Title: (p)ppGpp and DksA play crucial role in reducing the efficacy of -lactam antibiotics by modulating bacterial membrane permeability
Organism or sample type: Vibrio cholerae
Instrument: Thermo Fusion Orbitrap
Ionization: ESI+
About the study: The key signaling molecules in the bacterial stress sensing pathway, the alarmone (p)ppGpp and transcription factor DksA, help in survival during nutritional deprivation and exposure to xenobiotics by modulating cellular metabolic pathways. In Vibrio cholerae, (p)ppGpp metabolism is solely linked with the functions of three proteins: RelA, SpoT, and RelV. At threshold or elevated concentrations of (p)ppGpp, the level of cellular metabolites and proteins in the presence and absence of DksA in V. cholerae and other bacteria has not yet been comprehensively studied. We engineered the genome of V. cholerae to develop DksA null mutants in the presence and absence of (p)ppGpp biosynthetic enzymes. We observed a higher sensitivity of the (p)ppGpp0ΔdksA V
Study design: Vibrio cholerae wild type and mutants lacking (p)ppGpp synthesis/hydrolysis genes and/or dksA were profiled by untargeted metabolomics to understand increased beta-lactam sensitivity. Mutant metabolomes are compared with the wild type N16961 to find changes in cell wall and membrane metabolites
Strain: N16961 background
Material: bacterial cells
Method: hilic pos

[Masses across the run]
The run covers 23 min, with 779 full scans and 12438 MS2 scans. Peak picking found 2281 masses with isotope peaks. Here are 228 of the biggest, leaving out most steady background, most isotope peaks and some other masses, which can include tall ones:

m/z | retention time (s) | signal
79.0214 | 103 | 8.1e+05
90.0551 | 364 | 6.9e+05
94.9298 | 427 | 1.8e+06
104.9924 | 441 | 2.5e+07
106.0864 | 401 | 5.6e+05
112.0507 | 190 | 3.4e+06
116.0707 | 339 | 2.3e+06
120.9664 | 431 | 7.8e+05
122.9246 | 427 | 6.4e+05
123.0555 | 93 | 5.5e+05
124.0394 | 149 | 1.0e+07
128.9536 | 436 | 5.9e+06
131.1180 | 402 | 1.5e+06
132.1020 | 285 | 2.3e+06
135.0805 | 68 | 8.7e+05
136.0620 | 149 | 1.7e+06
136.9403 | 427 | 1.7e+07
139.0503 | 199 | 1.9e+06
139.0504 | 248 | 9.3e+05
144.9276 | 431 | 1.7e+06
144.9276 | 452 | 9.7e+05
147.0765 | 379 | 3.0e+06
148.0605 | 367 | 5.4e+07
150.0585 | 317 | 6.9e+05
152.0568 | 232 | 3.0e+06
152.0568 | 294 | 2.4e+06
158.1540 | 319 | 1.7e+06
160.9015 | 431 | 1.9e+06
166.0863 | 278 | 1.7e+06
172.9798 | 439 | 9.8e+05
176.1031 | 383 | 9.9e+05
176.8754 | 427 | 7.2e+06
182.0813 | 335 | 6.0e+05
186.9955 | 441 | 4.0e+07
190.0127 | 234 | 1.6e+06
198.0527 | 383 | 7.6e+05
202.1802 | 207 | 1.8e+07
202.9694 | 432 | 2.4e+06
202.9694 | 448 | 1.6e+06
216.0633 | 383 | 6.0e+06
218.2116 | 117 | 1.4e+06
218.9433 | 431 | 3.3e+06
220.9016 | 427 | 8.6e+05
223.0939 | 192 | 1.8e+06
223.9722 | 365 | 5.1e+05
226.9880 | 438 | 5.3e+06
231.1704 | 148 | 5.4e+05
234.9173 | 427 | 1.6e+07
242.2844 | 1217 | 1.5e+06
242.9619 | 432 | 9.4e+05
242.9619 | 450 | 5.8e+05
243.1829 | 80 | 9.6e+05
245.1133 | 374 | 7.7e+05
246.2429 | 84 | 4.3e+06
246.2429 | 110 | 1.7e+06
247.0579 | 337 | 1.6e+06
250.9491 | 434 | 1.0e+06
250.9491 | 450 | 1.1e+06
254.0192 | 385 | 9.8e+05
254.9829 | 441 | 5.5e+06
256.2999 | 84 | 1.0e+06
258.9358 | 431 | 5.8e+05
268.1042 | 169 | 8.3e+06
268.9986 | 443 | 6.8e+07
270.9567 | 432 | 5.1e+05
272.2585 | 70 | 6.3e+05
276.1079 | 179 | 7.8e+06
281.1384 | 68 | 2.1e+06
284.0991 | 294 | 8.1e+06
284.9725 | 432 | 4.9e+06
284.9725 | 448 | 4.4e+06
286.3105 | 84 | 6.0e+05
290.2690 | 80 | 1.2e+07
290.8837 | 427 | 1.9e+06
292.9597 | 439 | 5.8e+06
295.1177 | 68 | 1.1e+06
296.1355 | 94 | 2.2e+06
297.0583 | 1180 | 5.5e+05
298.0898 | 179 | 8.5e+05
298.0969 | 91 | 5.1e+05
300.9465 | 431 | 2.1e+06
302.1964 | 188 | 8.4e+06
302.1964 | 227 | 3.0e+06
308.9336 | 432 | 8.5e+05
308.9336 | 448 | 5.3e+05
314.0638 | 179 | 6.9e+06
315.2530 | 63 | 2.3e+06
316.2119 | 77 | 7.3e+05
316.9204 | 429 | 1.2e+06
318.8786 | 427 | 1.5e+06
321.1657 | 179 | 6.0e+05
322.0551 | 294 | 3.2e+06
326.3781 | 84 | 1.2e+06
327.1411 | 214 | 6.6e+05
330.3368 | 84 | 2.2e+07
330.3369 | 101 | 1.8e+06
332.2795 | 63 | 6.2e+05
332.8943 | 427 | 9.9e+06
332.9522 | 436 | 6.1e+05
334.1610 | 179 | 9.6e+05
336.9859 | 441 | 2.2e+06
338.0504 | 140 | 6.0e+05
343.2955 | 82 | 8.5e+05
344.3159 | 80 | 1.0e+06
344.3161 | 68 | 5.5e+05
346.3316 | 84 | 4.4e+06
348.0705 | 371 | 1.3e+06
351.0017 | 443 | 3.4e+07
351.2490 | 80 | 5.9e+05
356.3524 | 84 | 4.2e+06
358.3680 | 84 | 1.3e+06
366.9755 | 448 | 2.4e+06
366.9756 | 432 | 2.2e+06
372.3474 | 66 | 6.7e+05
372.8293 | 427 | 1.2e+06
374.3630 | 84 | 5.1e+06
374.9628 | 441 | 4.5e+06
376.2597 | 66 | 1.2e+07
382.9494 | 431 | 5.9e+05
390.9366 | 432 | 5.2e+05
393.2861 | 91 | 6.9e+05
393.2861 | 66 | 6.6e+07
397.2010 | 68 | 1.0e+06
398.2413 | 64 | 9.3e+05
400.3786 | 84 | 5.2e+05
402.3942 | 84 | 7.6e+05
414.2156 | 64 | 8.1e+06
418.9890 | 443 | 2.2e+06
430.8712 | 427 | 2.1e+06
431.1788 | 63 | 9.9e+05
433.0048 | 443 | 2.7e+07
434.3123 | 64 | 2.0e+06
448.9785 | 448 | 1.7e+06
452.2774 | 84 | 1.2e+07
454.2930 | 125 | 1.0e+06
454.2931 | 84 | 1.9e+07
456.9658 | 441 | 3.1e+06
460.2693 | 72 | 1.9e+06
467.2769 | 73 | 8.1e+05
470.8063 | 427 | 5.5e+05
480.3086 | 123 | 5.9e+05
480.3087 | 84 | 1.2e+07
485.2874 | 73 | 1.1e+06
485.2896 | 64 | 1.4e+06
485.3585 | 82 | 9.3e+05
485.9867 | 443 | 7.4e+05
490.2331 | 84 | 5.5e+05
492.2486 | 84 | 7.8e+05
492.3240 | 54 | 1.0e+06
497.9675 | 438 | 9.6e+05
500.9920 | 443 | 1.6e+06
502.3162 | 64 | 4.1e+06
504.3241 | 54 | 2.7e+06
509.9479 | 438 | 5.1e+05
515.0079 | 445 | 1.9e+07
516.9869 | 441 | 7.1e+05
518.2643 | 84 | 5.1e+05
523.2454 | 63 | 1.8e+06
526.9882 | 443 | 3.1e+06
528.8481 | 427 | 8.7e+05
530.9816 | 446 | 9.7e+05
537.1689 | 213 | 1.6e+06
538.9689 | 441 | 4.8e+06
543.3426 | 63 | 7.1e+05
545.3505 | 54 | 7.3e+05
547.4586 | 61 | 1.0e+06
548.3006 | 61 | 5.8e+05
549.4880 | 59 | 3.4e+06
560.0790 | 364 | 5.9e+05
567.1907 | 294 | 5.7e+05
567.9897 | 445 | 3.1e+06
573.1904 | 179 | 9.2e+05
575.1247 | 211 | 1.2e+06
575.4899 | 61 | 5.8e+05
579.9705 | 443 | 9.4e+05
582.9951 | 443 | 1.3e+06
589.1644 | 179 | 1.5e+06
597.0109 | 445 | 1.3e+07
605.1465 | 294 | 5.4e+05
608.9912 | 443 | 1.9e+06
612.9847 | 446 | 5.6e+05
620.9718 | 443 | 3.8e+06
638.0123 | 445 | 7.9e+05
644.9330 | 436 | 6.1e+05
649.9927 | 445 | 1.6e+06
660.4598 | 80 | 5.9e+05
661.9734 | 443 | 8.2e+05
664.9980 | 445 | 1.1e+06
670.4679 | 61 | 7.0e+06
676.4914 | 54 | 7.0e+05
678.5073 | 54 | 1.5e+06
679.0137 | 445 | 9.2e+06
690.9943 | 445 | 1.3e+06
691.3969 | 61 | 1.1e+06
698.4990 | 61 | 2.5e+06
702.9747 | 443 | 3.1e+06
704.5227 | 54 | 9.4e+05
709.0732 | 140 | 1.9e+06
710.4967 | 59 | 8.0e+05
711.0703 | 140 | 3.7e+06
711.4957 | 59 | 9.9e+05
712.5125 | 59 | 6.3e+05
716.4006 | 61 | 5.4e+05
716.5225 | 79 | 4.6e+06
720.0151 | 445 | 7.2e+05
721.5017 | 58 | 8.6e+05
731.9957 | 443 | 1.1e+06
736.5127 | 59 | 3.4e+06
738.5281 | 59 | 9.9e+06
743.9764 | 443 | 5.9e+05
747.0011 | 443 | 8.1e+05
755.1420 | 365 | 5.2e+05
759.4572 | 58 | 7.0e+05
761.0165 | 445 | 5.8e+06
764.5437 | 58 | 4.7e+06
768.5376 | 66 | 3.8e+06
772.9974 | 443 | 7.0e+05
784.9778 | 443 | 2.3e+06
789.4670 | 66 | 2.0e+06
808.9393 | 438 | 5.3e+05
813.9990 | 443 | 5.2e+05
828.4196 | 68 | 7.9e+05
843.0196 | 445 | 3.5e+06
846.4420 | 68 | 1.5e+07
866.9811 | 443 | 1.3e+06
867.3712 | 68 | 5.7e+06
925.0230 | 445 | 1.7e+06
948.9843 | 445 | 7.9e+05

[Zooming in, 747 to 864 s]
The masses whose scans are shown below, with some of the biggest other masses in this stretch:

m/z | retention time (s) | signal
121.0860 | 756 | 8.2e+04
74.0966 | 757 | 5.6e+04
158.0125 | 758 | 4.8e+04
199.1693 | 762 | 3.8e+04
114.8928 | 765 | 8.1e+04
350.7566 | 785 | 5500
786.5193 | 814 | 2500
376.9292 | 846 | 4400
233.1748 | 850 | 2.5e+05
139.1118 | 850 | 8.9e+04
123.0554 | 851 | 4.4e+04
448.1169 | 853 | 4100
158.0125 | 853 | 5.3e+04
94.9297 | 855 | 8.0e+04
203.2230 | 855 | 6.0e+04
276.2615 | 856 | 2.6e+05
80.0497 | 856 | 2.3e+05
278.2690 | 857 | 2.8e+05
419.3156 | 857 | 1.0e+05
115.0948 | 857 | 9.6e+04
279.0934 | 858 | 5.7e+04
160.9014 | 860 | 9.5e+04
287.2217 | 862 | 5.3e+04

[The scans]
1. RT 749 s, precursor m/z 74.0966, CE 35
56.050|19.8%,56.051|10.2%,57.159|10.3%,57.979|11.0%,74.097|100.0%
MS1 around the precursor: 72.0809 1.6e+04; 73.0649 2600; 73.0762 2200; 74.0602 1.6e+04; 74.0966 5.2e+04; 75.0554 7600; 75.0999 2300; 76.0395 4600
Ion formula probably C4H12N+.

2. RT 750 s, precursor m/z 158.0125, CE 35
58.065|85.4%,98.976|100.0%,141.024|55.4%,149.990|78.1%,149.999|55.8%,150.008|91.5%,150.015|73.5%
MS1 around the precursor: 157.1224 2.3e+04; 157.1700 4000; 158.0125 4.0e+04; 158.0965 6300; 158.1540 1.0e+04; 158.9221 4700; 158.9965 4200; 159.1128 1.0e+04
Reads as inorganic or metal-containing ion. A better scan would help confirm this. Estimated probability 0.78.

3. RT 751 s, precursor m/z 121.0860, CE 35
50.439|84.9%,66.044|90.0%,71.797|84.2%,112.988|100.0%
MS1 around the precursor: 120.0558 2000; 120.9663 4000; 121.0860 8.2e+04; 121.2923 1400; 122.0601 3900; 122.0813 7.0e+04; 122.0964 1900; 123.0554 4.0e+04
Ion formula probably C5H13O3+. A better scan would help confirm this. Some main peaks are unassigned, so the spectrum may be mixed.

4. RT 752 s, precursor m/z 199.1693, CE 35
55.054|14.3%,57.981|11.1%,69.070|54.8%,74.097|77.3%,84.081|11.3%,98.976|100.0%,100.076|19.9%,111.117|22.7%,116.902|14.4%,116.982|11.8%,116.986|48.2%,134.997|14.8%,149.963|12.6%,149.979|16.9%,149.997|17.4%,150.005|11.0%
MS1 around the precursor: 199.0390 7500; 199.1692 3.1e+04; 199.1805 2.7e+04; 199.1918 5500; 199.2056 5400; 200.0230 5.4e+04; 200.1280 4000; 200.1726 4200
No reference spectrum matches. Formula: undetermined. The spectrum may be mixed.

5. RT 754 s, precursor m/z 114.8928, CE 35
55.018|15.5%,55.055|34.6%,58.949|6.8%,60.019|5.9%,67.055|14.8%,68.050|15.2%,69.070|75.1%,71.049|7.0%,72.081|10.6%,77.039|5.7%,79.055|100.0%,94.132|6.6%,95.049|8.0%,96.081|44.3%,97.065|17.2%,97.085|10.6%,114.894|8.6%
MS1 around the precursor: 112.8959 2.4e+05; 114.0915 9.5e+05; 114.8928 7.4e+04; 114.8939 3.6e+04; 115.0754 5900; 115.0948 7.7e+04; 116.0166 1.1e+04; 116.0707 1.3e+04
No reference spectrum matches. Formula: undetermined. The spectrum may be mixed.

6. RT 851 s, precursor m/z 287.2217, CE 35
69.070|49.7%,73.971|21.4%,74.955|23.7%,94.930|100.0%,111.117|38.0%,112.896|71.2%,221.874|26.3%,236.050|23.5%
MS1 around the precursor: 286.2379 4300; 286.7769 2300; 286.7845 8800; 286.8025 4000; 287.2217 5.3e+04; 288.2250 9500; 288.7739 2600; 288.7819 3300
Ion formula probably C16H31O4+. A better scan would help confirm this. Some main peaks are unassigned, so the spectrum may be mixed.

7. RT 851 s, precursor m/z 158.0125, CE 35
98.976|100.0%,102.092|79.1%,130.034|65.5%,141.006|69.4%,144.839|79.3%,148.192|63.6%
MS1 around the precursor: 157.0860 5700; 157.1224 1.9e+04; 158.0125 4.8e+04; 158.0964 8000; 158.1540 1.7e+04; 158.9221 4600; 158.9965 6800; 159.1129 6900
Reads as inorganic or metal-containing ion. A better scan would help confirm this. Estimated probability 0.78.

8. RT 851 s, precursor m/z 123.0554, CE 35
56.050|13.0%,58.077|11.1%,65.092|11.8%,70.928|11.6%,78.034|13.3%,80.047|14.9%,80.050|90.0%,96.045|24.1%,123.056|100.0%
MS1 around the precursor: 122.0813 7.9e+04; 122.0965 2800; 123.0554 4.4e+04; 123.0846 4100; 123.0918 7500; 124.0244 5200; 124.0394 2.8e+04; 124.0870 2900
[M+H]+ of C6H6N2O; best candidate, uncertain: Nicotinamide, NC(=O)c1cccnc1. Estimated probability 0.61.
Peak formulas, by exact mass:
- 123.056: C6H7N2O+ precursor
- 96.045: C5H6NO+ loss of HCN
- 80.050: C5H6N+ loss of HNCO
- 78.034: C5H4N+ loss of CH3NO
- 56.050: C3H6N+ loss of C3HNO
Ranked candidates for C6H6N2O [M+H]+:
- Nicotinamide, NC(=O)c1cccnc1: 0.61
- Isonicotinamide, NC(=O)c1ccncc1: 0.11
- Picolinamide, NC(=O)c1ccccn1: 0.06
- something else: 0.22

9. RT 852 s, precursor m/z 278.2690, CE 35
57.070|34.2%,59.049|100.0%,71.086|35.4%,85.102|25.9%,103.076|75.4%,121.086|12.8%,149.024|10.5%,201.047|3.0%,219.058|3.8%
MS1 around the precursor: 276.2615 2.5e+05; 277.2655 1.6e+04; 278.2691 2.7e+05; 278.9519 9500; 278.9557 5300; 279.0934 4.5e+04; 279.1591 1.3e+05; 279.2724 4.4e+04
[M+NH4]+ of C15H32O3; a weak lead is 1-[2-(2-methoxyethoxy)ethoxy]decane, CCCCCCCCCCOCCOCCOC or something close to it. Estimated probability 0.52. Class: Organooxygen compounds.
Peak formulas, by exact mass:
- 121.086: C5H13O3+
- 103.076: C5H11O2+
- 85.102: C6H13+
- 71.086: C5H11+
- 59.049: C3H7O+
- 57.070: C4H9+

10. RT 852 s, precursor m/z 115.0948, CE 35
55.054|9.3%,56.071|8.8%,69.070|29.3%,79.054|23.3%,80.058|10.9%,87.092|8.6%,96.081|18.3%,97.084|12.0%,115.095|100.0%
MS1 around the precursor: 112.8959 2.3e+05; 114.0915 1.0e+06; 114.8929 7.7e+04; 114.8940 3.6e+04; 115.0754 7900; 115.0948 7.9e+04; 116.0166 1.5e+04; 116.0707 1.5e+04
[M+H]+ of C6H11NO; best candidate, uncertain: Caprolactam, OC1=NCCCCC1. The selected precursor is its M+1 isotope peak. Estimated probability 0.68. The spectrum may be mixed.

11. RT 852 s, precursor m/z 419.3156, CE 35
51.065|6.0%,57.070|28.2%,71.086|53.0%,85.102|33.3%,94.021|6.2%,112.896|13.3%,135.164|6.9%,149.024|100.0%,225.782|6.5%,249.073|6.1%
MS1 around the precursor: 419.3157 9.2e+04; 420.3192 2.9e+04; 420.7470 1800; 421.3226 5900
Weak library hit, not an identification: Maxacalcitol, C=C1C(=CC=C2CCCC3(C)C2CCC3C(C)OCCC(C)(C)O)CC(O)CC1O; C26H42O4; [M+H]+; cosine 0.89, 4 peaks. Ranked ion formulas (unconfirmed): C26H43O4+, score 0.81. If right, neutral C26H42O4, [M+H]+. Under C26H43O4+: peaks explained: 149.024 C8H5O3+, 85.102 C6H13+, 71.086 C5H11+, 57.070 C4H9+.

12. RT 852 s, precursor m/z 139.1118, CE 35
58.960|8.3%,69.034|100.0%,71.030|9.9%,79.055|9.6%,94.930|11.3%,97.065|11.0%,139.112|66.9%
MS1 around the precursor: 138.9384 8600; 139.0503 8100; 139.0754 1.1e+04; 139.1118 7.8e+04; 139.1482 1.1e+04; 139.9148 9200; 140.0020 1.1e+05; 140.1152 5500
[M+H]+ of C9H14O; best candidate, uncertain: Isophorone, CC1=CC(=O)CC(C)(C)C1. Estimated probability 0.52.
Peak formulas, by exact mass:
- 139.112: C9H15O+ precursor
- 97.065: C6H9O+ loss of C3H6
- 79.055: C6H7+ loss of C3H8O
- 69.034: C4H5O+ loss of C5H10
Ranked candidates for C9H14O [M+H]+:
- Isophorone, CC1=CC(=O)CC(C)(C)C1: 0.52
- 3,4,5-trimethylcyclohex-2-en-1-one, CC1=CC(=O)CC(C)C1C: 0.07
- 4-ethyl-3,4-dimethylcyclopent-2-en-1-one, CCC1(C)CC(=O)C=C1C: 0.05
- 5-ethyl-3-methylcyclohex-2-en-1-one, CCC1CC(=O)C=C(C)C1: 0.03
- something else: 0.33

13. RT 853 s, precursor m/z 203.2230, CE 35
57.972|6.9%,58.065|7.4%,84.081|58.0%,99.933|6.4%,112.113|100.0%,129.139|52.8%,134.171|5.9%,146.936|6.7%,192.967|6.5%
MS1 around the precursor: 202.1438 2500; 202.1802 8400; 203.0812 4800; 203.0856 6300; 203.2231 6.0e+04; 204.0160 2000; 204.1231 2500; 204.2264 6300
Ion formula C10H27N4+; adduct and structure open. Estimated probability 0.98. Class: Organonitrogen compounds. A better scan would help confirm this.
Peak formulas, by exact mass:
- 129.139: C7H17N2+ loss of C3H10N2
- 84.081: C5H10N+
- 58.065: C3H8N+

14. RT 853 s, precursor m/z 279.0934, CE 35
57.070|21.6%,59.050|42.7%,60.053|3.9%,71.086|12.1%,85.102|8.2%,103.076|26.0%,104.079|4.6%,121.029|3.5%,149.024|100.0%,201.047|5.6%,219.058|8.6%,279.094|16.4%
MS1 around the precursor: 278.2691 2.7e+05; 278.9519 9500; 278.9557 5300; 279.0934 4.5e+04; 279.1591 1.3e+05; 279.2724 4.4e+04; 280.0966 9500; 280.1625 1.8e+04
Ion formula probably C18H16OP+. Some main peaks are unassigned, so the spectrum may be mixed. The spectrum may be mixed.

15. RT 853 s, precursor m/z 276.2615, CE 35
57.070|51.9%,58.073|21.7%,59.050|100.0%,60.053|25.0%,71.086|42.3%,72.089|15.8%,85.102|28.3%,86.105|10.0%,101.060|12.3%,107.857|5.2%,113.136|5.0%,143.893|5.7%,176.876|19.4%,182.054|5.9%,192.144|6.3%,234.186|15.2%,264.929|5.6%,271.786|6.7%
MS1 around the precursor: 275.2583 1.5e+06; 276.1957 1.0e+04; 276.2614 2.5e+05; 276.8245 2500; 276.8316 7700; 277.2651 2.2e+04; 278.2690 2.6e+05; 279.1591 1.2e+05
Ion C16H35O3+, likely [M+H]+ of C16H34O3; structure open. The selected precursor is its M+1 isotope peak. Estimated probability 0.92.

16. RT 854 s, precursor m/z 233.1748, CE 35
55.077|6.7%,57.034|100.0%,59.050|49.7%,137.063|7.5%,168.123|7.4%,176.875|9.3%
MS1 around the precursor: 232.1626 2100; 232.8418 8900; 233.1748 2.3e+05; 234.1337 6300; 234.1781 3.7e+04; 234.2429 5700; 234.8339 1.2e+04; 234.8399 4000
Ion formula probably C12H25O4+. Estimated probability 0.88.
Peak formulas, by exact mass:
- 59.050: C3H7O+
- 57.034: C3H5O+
Ranked candidates:
- CC(O)COC(C)COCC(C)OCC(C)O as [M+H-H2O]+: 0.04
- Tetrapropylene glycol, CC(O)COC(C)COC(C)COC(C)CO as [M+H-H2O]+: 0.04
- CC=COCC(C)OCC(C)OCC(C)O as [M+H]+: 0.03
- something else: 0.89

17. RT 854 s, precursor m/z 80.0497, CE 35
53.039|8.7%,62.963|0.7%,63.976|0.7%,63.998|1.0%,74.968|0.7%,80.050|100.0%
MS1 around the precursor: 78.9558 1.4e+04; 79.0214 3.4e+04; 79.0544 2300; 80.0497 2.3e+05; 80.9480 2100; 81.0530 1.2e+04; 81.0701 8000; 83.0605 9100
Ion formula probably C5H6N+. Estimated probability 0.82.
Peak formulas, by exact mass:
- 80.050: C5H6N+ precursor
- 53.039: C4H5+ loss of HCN

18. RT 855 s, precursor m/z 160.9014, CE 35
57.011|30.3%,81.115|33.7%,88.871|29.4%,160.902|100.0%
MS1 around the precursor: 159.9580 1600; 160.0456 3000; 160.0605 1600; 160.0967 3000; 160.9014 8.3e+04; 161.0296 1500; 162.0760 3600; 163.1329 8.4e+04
Reads as inorganic or metal-containing ion. A better scan would help confirm this. Estimated probability 0.78.

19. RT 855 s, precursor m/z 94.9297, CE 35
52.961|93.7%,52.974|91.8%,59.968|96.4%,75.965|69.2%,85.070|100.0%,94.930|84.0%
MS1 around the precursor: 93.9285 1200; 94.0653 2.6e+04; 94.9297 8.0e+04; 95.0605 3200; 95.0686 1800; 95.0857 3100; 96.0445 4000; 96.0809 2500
Reads as inorganic or metal-containing ion. Estimated probability 0.65.

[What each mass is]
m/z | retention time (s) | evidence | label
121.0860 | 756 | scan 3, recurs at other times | tentatively C5H13O3+ (the spectrum may be mixed) (perhaps background, or a peak's tail)
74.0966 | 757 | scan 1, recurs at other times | tentatively C4H12N+ (perhaps background, or a peak's tail)
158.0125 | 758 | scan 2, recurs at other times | probably an inorganic or metal-containing ion (perhaps background, or a peak's tail)
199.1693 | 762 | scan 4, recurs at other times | not assigned (perhaps background, or a peak's tail)
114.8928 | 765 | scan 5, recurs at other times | not assigned (perhaps background, or a peak's tail)
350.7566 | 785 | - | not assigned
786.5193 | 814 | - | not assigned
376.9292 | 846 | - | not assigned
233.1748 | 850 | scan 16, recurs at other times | tentatively C12H25O4+ (perhaps background, or a peak's tail)
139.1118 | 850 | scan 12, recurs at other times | tentatively Isophorone, C9H14O [M+H]+ (perhaps background, or a peak's tail)
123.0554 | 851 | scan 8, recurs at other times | tentatively Nicotinamide, C6H6N2O [M+H]+ (perhaps background, or a peak's tail)
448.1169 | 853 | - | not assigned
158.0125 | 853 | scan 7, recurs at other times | probably an inorganic or metal-containing ion (perhaps background, or a peak's tail)
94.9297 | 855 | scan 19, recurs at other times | probably an inorganic or metal-containing ion (perhaps background, or a peak's tail)
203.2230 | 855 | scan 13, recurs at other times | probably C10H27N4+ (perhaps background, or a peak's tail)
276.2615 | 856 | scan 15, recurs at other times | perhaps an isotope peak of C16H35O3+ (perhaps background, or a peak's tail)
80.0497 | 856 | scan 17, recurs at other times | tentatively C5H6N+ (perhaps background, or a peak's tail)
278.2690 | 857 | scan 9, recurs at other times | tentatively 1-[2-(2-methoxyethoxy)ethoxy]decane or an isomer, C15H32O3 [M+NH4]+, usually a lab contaminant (perhaps background, or a peak's tail)
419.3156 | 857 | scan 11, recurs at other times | not assigned (perhaps background, or a peak's tail)
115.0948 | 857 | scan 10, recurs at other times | perhaps an isotope peak of C6H12NO+ (perhaps background, or a peak's tail)
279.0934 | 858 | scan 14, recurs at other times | tentatively C18H16OP+ (the spectrum may be mixed) (perhaps background, or a peak's tail)
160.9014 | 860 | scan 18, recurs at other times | probably an inorganic or metal-containing ion (perhaps background, or a peak's tail)
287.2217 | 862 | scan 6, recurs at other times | tentatively C16H31O4+ (the spectrum may be mixed) (perhaps background, or a peak's tail)